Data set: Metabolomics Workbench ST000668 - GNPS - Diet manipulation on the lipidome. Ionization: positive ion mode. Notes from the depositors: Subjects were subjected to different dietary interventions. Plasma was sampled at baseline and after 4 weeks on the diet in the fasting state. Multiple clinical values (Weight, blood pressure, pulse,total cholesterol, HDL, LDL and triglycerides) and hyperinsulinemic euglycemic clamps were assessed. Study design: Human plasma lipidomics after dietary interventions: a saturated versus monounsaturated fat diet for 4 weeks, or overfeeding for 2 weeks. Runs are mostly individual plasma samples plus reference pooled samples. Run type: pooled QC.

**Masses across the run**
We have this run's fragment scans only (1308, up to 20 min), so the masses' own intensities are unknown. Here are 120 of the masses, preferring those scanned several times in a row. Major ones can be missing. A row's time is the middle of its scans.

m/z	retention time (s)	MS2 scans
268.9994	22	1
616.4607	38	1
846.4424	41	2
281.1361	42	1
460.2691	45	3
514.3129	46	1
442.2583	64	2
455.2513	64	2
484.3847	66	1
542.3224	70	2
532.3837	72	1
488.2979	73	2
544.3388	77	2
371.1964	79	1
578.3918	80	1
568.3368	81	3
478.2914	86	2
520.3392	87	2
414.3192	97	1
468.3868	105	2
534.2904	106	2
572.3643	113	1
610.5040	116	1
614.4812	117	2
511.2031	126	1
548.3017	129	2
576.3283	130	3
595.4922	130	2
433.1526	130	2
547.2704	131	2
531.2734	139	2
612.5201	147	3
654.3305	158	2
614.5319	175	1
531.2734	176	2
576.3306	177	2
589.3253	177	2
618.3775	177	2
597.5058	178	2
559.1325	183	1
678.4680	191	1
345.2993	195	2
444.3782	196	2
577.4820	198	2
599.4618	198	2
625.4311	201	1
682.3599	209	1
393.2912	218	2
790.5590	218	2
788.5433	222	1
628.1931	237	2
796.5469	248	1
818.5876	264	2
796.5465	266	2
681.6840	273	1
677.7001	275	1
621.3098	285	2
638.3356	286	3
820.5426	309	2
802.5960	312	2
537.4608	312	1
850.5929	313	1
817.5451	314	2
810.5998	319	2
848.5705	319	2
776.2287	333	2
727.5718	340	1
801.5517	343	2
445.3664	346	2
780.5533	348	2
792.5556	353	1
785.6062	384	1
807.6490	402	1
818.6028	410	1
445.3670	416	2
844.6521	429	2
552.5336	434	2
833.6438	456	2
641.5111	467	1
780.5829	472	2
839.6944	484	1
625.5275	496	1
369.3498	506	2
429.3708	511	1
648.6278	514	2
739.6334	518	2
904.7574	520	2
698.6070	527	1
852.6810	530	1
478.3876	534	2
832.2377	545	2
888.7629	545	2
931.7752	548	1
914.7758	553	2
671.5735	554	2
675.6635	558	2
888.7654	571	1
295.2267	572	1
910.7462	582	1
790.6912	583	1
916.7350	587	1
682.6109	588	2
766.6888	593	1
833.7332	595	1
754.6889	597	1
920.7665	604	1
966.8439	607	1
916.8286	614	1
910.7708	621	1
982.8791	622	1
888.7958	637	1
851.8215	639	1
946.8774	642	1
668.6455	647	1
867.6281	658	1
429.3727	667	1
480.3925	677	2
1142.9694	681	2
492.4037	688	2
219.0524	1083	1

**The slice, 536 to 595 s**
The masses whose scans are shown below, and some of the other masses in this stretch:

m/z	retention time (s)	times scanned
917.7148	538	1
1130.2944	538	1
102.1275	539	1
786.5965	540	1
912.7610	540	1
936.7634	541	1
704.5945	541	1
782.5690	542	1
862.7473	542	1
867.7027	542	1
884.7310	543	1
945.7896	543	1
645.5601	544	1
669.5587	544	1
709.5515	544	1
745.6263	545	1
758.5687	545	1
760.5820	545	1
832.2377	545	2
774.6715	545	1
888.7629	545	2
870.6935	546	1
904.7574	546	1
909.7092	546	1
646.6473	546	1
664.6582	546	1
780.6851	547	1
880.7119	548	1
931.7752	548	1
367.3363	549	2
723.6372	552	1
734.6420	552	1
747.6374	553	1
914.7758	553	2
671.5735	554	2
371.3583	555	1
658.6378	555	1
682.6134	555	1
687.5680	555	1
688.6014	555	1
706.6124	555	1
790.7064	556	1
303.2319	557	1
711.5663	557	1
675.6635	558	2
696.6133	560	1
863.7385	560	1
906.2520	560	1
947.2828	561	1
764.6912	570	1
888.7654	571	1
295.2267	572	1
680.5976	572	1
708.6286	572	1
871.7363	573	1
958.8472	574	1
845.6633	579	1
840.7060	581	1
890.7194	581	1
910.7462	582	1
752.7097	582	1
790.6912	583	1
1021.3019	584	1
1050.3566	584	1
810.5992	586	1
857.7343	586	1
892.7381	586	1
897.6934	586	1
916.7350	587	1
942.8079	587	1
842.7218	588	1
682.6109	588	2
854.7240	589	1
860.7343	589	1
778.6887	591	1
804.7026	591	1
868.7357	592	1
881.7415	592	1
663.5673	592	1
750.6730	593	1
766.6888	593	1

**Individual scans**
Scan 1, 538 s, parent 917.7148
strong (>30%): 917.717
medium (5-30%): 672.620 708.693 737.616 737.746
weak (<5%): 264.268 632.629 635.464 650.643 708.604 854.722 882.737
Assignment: Tentative composition C57H98NaO7+. This ion alone may not settle the call.

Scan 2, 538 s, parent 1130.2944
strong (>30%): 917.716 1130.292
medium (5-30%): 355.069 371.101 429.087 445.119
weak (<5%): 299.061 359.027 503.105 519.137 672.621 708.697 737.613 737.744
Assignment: Likely siloxane background ion. This scan alone may not settle the call.

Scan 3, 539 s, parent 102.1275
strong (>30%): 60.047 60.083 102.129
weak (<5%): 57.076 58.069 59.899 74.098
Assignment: Tentative composition C6H16N+. Some main peaks are unassigned, so the spectrum may be mixed.

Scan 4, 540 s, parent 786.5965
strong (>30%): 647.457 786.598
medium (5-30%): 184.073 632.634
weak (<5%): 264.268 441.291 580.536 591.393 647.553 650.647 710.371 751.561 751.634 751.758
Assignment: Tentative composition C44H85NO8P+.

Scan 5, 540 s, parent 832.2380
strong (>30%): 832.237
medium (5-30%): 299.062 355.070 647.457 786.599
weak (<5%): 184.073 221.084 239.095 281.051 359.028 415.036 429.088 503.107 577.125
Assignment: Likely siloxane background ion. This scan alone may not settle the call.

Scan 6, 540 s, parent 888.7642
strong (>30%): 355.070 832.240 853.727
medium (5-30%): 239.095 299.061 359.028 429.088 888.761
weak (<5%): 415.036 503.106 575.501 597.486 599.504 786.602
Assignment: Precursor loses H2O + NH3 to 853.727. Composition C55H102NO7+; not identified further. This scan alone may not settle the call. Some main peaks are unassigned, so the spectrum may be mixed.

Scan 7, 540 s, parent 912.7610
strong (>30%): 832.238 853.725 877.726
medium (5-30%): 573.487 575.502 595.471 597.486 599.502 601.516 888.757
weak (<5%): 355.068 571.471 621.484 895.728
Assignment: Precursor loses H2O + NH3 to 877.726. Ion C57H102NO7+, likely [M+NH4]+ of C57H98O7; structure open. Class: Glycerolipids. This scan alone may not settle the call.

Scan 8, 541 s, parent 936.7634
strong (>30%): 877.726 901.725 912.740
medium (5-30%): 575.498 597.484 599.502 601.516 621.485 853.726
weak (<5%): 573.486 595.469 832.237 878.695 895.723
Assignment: Precursor loses H2O + NH3 to 901.725. Tentative composition C59H102NO7+. This scan alone may not settle the call.

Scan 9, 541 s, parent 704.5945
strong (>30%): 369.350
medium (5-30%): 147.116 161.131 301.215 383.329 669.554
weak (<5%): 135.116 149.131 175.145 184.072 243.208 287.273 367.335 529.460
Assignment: Lipid CE 20:5;O (C47H74O3, [M+NH4]+); chains and positions are not fixed.

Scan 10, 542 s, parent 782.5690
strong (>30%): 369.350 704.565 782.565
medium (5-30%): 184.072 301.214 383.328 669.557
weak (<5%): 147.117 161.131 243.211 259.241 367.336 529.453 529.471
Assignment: Tentative composition C44H81NO8P+.

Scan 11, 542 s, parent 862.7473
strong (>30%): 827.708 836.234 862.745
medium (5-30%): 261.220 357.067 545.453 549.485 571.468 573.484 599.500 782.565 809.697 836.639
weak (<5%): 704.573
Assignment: Precursor loses H2O + NH3 to 827.708. Ion C53H100NO7+, likely [M+NH4]+ of C53H96O7; structure open.

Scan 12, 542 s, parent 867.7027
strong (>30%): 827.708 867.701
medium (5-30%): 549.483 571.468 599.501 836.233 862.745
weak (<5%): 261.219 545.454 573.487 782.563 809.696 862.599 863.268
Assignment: Comes out with scan 11, and the two masses fit one molecule, C53H96O7, as [M+NH4]+ there and [M+Na]+ here. So this ion is probably C53H96NaO7+.

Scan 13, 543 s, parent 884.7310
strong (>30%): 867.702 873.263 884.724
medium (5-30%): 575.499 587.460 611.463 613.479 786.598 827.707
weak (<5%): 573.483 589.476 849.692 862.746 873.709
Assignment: Precursor loses NH3 to 867.702. Composition C55H98NO7+; not identified further. This scan alone may not settle the call. Some main peaks are unassigned, so the spectrum may be mixed.

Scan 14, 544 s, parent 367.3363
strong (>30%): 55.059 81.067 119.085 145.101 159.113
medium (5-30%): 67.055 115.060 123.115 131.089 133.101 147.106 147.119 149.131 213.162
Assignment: Fragments with one fitting formula: 149.131 C11H17+, 145.101 C11H13+, 133.101 C10H13+, 119.085 C9H11+.

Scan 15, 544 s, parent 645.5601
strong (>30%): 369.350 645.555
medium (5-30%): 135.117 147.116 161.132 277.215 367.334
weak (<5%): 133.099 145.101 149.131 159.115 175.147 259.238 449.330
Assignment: A weak lead: CE 18:4, C45H72O2, [M+H]+.

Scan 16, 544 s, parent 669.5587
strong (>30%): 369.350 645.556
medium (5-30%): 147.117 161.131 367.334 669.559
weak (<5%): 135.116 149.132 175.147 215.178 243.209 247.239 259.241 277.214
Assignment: Comes out with scan 9, and together they fit one molecule, C47H74O3, as [M+NH4]+ there and [M+H-H2O]+ here. Without that clue: Tentative composition C45H74NaO2+. This ion alone may not settle the call.

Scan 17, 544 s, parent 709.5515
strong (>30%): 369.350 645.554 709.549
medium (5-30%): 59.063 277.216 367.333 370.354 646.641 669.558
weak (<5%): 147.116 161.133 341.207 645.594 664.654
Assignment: Comes out with scan 9, and the two masses fit one molecule, C47H74O3, as [M+NH4]+ there and [M+Na]+ here. Probably CE 20:5;O, C47H74O3, as [M+Na]+. This ion alone may not settle the call.

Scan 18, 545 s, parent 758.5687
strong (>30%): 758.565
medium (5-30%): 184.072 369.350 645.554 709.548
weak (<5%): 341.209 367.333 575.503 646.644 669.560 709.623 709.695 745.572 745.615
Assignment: [M+H]+ of PC 34:2, C42H80NO8P (rule-based lipid annotation). Sum composition; the individual chains are not resolved.

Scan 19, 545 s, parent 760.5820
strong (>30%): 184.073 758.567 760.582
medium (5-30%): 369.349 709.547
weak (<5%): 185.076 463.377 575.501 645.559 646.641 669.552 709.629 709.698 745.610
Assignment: Composition C42H83NO8P+; not identified further.

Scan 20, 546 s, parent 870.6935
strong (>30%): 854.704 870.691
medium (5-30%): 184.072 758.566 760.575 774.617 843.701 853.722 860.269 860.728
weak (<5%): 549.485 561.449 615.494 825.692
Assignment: Tentative composition C50H97NO8P+.

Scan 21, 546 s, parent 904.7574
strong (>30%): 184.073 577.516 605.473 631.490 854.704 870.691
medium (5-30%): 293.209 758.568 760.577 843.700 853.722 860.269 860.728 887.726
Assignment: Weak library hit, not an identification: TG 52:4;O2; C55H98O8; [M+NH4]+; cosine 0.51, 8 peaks.

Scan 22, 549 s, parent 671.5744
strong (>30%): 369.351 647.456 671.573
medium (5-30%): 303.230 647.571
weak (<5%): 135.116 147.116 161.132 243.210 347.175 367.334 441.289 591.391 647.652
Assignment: Composition C47H75O2+; not identified further.

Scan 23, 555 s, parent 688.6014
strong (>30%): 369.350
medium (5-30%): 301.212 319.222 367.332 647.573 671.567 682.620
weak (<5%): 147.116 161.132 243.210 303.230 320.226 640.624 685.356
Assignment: Lipid: CE 20:5 (C47H74O2, [M+NH4]+).

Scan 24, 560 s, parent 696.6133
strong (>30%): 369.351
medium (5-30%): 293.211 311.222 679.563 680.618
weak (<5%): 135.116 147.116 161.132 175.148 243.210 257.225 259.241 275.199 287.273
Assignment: Candidate ion formulas, none certain: C42H82NO6+ 0.73. Top candidate: [M+NH4]+ of C42H78O6.

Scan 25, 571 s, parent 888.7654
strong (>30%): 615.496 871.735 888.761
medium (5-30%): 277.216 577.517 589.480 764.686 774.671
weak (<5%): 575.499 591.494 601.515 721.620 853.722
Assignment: Ion C55H102NO7+, likely [M+NH4]+ of C55H98O7; structure open. Class: Glycerolipids.

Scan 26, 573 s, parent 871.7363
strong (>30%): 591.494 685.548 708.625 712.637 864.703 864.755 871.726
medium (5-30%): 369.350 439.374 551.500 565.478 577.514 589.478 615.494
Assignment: Appears at about the same time as scan 25, and the two masses fit one molecule, C55H98O7, as [M+NH4]+ there and [M+H]+ here. That would make the ion C55H99O7+.

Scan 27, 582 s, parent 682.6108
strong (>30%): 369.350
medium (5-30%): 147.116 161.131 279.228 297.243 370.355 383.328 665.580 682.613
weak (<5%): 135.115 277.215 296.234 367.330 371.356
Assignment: Lipid CE 18:2;O (C45H76O3, [M+NH4]+); chains and positions are not fixed.

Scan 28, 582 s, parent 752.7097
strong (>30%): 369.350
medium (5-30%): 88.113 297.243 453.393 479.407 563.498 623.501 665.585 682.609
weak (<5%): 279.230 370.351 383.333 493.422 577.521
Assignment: Tentative composition C47H94NO5+.

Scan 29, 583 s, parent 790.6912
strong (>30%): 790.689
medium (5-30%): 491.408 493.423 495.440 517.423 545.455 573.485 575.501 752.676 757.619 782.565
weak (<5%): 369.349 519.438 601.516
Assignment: Composition C49H92NO6+; not identified further. Class: Glycerolipids.

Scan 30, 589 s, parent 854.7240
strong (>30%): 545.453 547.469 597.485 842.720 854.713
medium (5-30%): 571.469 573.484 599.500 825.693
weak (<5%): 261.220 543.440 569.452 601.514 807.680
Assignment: Composition C54H96NO6+; not identified further. Class: Glycerolipids.

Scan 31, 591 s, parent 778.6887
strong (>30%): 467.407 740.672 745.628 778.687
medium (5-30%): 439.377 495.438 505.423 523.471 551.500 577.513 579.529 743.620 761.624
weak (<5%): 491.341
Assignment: Composition C48H92NO6+; not identified further. Class: Glycerolipids.

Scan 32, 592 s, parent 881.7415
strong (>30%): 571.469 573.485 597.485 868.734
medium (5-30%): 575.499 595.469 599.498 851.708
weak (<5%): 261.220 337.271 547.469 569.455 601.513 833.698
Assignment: Tentative composition C56H98NO6+. The selected precursor is its M+1 isotope peak.

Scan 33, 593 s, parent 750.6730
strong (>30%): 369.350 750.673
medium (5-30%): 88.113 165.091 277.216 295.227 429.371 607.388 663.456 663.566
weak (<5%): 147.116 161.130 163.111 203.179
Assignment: Candidate ion formulas, none certain: C50H88NO3+ 0.50.

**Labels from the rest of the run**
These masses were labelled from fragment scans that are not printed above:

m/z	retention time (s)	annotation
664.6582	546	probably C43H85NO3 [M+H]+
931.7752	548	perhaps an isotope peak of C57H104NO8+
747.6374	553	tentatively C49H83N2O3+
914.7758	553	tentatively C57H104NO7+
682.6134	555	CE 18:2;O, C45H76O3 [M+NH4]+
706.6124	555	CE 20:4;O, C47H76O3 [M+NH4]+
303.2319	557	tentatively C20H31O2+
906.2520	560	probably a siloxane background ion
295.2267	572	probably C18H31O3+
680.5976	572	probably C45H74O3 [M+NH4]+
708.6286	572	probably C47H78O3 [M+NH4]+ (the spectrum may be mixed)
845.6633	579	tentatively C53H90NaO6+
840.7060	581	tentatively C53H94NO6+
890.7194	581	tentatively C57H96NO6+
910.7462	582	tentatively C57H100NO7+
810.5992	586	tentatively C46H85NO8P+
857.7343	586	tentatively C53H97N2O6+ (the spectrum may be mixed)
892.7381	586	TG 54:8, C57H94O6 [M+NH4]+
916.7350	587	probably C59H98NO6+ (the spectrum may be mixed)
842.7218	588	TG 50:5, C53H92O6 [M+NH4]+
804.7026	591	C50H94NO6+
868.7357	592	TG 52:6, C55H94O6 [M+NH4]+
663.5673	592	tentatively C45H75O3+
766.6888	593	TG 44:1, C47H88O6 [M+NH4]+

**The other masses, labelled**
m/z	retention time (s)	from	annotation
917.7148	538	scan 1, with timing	probably [M+Na]+ of the molecule that gives 912.7610 (C57H98O7)
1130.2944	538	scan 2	probably a siloxane background ion
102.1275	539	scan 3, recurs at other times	tentatively C6H16N+ (the spectrum may be mixed) (perhaps background, or a peak's tail)
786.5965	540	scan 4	tentatively C44H85NO8P+
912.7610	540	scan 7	probably C57H98O7 [M+NH4]+
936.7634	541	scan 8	tentatively C59H102NO7+
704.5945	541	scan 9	CE 20:5;O, C47H74O3 [M+NH4]+
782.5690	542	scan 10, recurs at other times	tentatively C44H81NO8P+ (perhaps background, or a peak's tail)
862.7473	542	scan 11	probably C53H96O7 [M+NH4]+
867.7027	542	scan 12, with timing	probably [M+Na]+ of the molecule that gives 862.7473 (C53H96O7)
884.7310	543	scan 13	probably C55H98NO7+ (the spectrum may be mixed)
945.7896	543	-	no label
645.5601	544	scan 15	tentatively CE 18:4, C45H72O2 [M+H]+
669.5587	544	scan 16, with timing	tentatively C45H74NaO2+, though it may just be [M+H-H2O]+ of the molecule that gives 704.5945 (CE 20:5;O)
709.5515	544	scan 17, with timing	probably [M+Na]+ of the molecule that gives 704.5945 (CE 20:5;O)
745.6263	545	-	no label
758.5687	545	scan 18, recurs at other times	PC 34:2, C42H80NO8P [M+H]+ (perhaps background, or a peak's tail)
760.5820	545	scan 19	probably C42H83NO8P+
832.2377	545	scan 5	probably a siloxane background ion
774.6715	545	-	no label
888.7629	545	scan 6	probably C55H102NO7+ (the spectrum may be mixed)
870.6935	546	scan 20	tentatively C50H97NO8P+
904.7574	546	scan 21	no label
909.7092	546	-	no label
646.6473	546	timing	probably [M+H-H2O]+ of the molecule that gives 664.6582 (C43H85NO3)
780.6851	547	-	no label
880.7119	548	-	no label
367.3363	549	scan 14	no label
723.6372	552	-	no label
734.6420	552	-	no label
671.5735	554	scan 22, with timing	probably [M+H]+ of the molecule that gives 688.6014 (CE 20:5)
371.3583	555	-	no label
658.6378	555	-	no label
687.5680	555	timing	probably [M+Na]+ of the molecule that gives 682.6134 (CE 18:2;O)
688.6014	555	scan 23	CE 20:5, C47H74O2 [M+NH4]+
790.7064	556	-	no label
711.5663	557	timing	probably [M+Na]+ of the molecule that gives 706.6124 (CE 20:4;O)
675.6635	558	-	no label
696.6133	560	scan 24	no label
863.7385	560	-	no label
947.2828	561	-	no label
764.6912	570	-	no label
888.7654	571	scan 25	probably C55H98O7 [M+NH4]+
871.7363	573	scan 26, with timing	probably [M+H]+ of the molecule that gives 888.7654 (C55H98O7)
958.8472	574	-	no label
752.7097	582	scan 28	tentatively C47H94NO5+
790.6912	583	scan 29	C49H92NO6+
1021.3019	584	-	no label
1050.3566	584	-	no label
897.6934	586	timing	probably [M+Na]+ of the molecule that gives 892.7381 (TG 54:8)
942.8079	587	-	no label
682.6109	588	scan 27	CE 18:2;O, C45H76O3 [M+NH4]+
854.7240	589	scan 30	C54H96NO6+
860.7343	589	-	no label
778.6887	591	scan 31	C48H92NO6+
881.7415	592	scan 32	perhaps an isotope peak of C56H98NO6+
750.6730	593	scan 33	no label

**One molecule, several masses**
- At 540 s, 2 masses probably come from one molecule, C57H98O7: 912.7610 [M+NH4]+ and 917.7148 [M+Na]+.
- At 541 s, 2 masses probably come from one molecule, CE 20:5;O (C47H74O3): 704.5945 [M+NH4]+ and 709.5515 [M+Na]+.
- At 542 s, 2 masses probably come from one molecule, C53H96O7: 862.7473 [M+NH4]+ and 867.7027 [M+Na]+.
- At 546 s, 2 masses probably come from one molecule, C43H85NO3: 664.6582 [M+H]+ and 646.6473 [M+H-H2O]+.
- At 555 s, 2 masses probably come from one molecule, CE 18:2;O (C45H76O3): 682.6134 [M+NH4]+ and 687.5680 [M+Na]+.
- At 555 s, 2 masses probably come from one molecule, CE 20:5 (C47H74O2): 688.6014 [M+NH4]+ and 671.5735 [M+H]+.
- At 555 s, 2 masses probably come from one molecule, CE 20:4;O (C47H76O3): 706.6124 [M+NH4]+ and 711.5663 [M+Na]+.
- At 571 s, 2 masses probably come from one molecule, C55H98O7: 888.7654 [M+NH4]+ and 871.7363 [M+H]+.
- At 586 s, 2 masses probably come from one molecule, TG 54:8 (C57H94O6): 892.7381 [M+NH4]+ and 897.6934 [M+Na]+.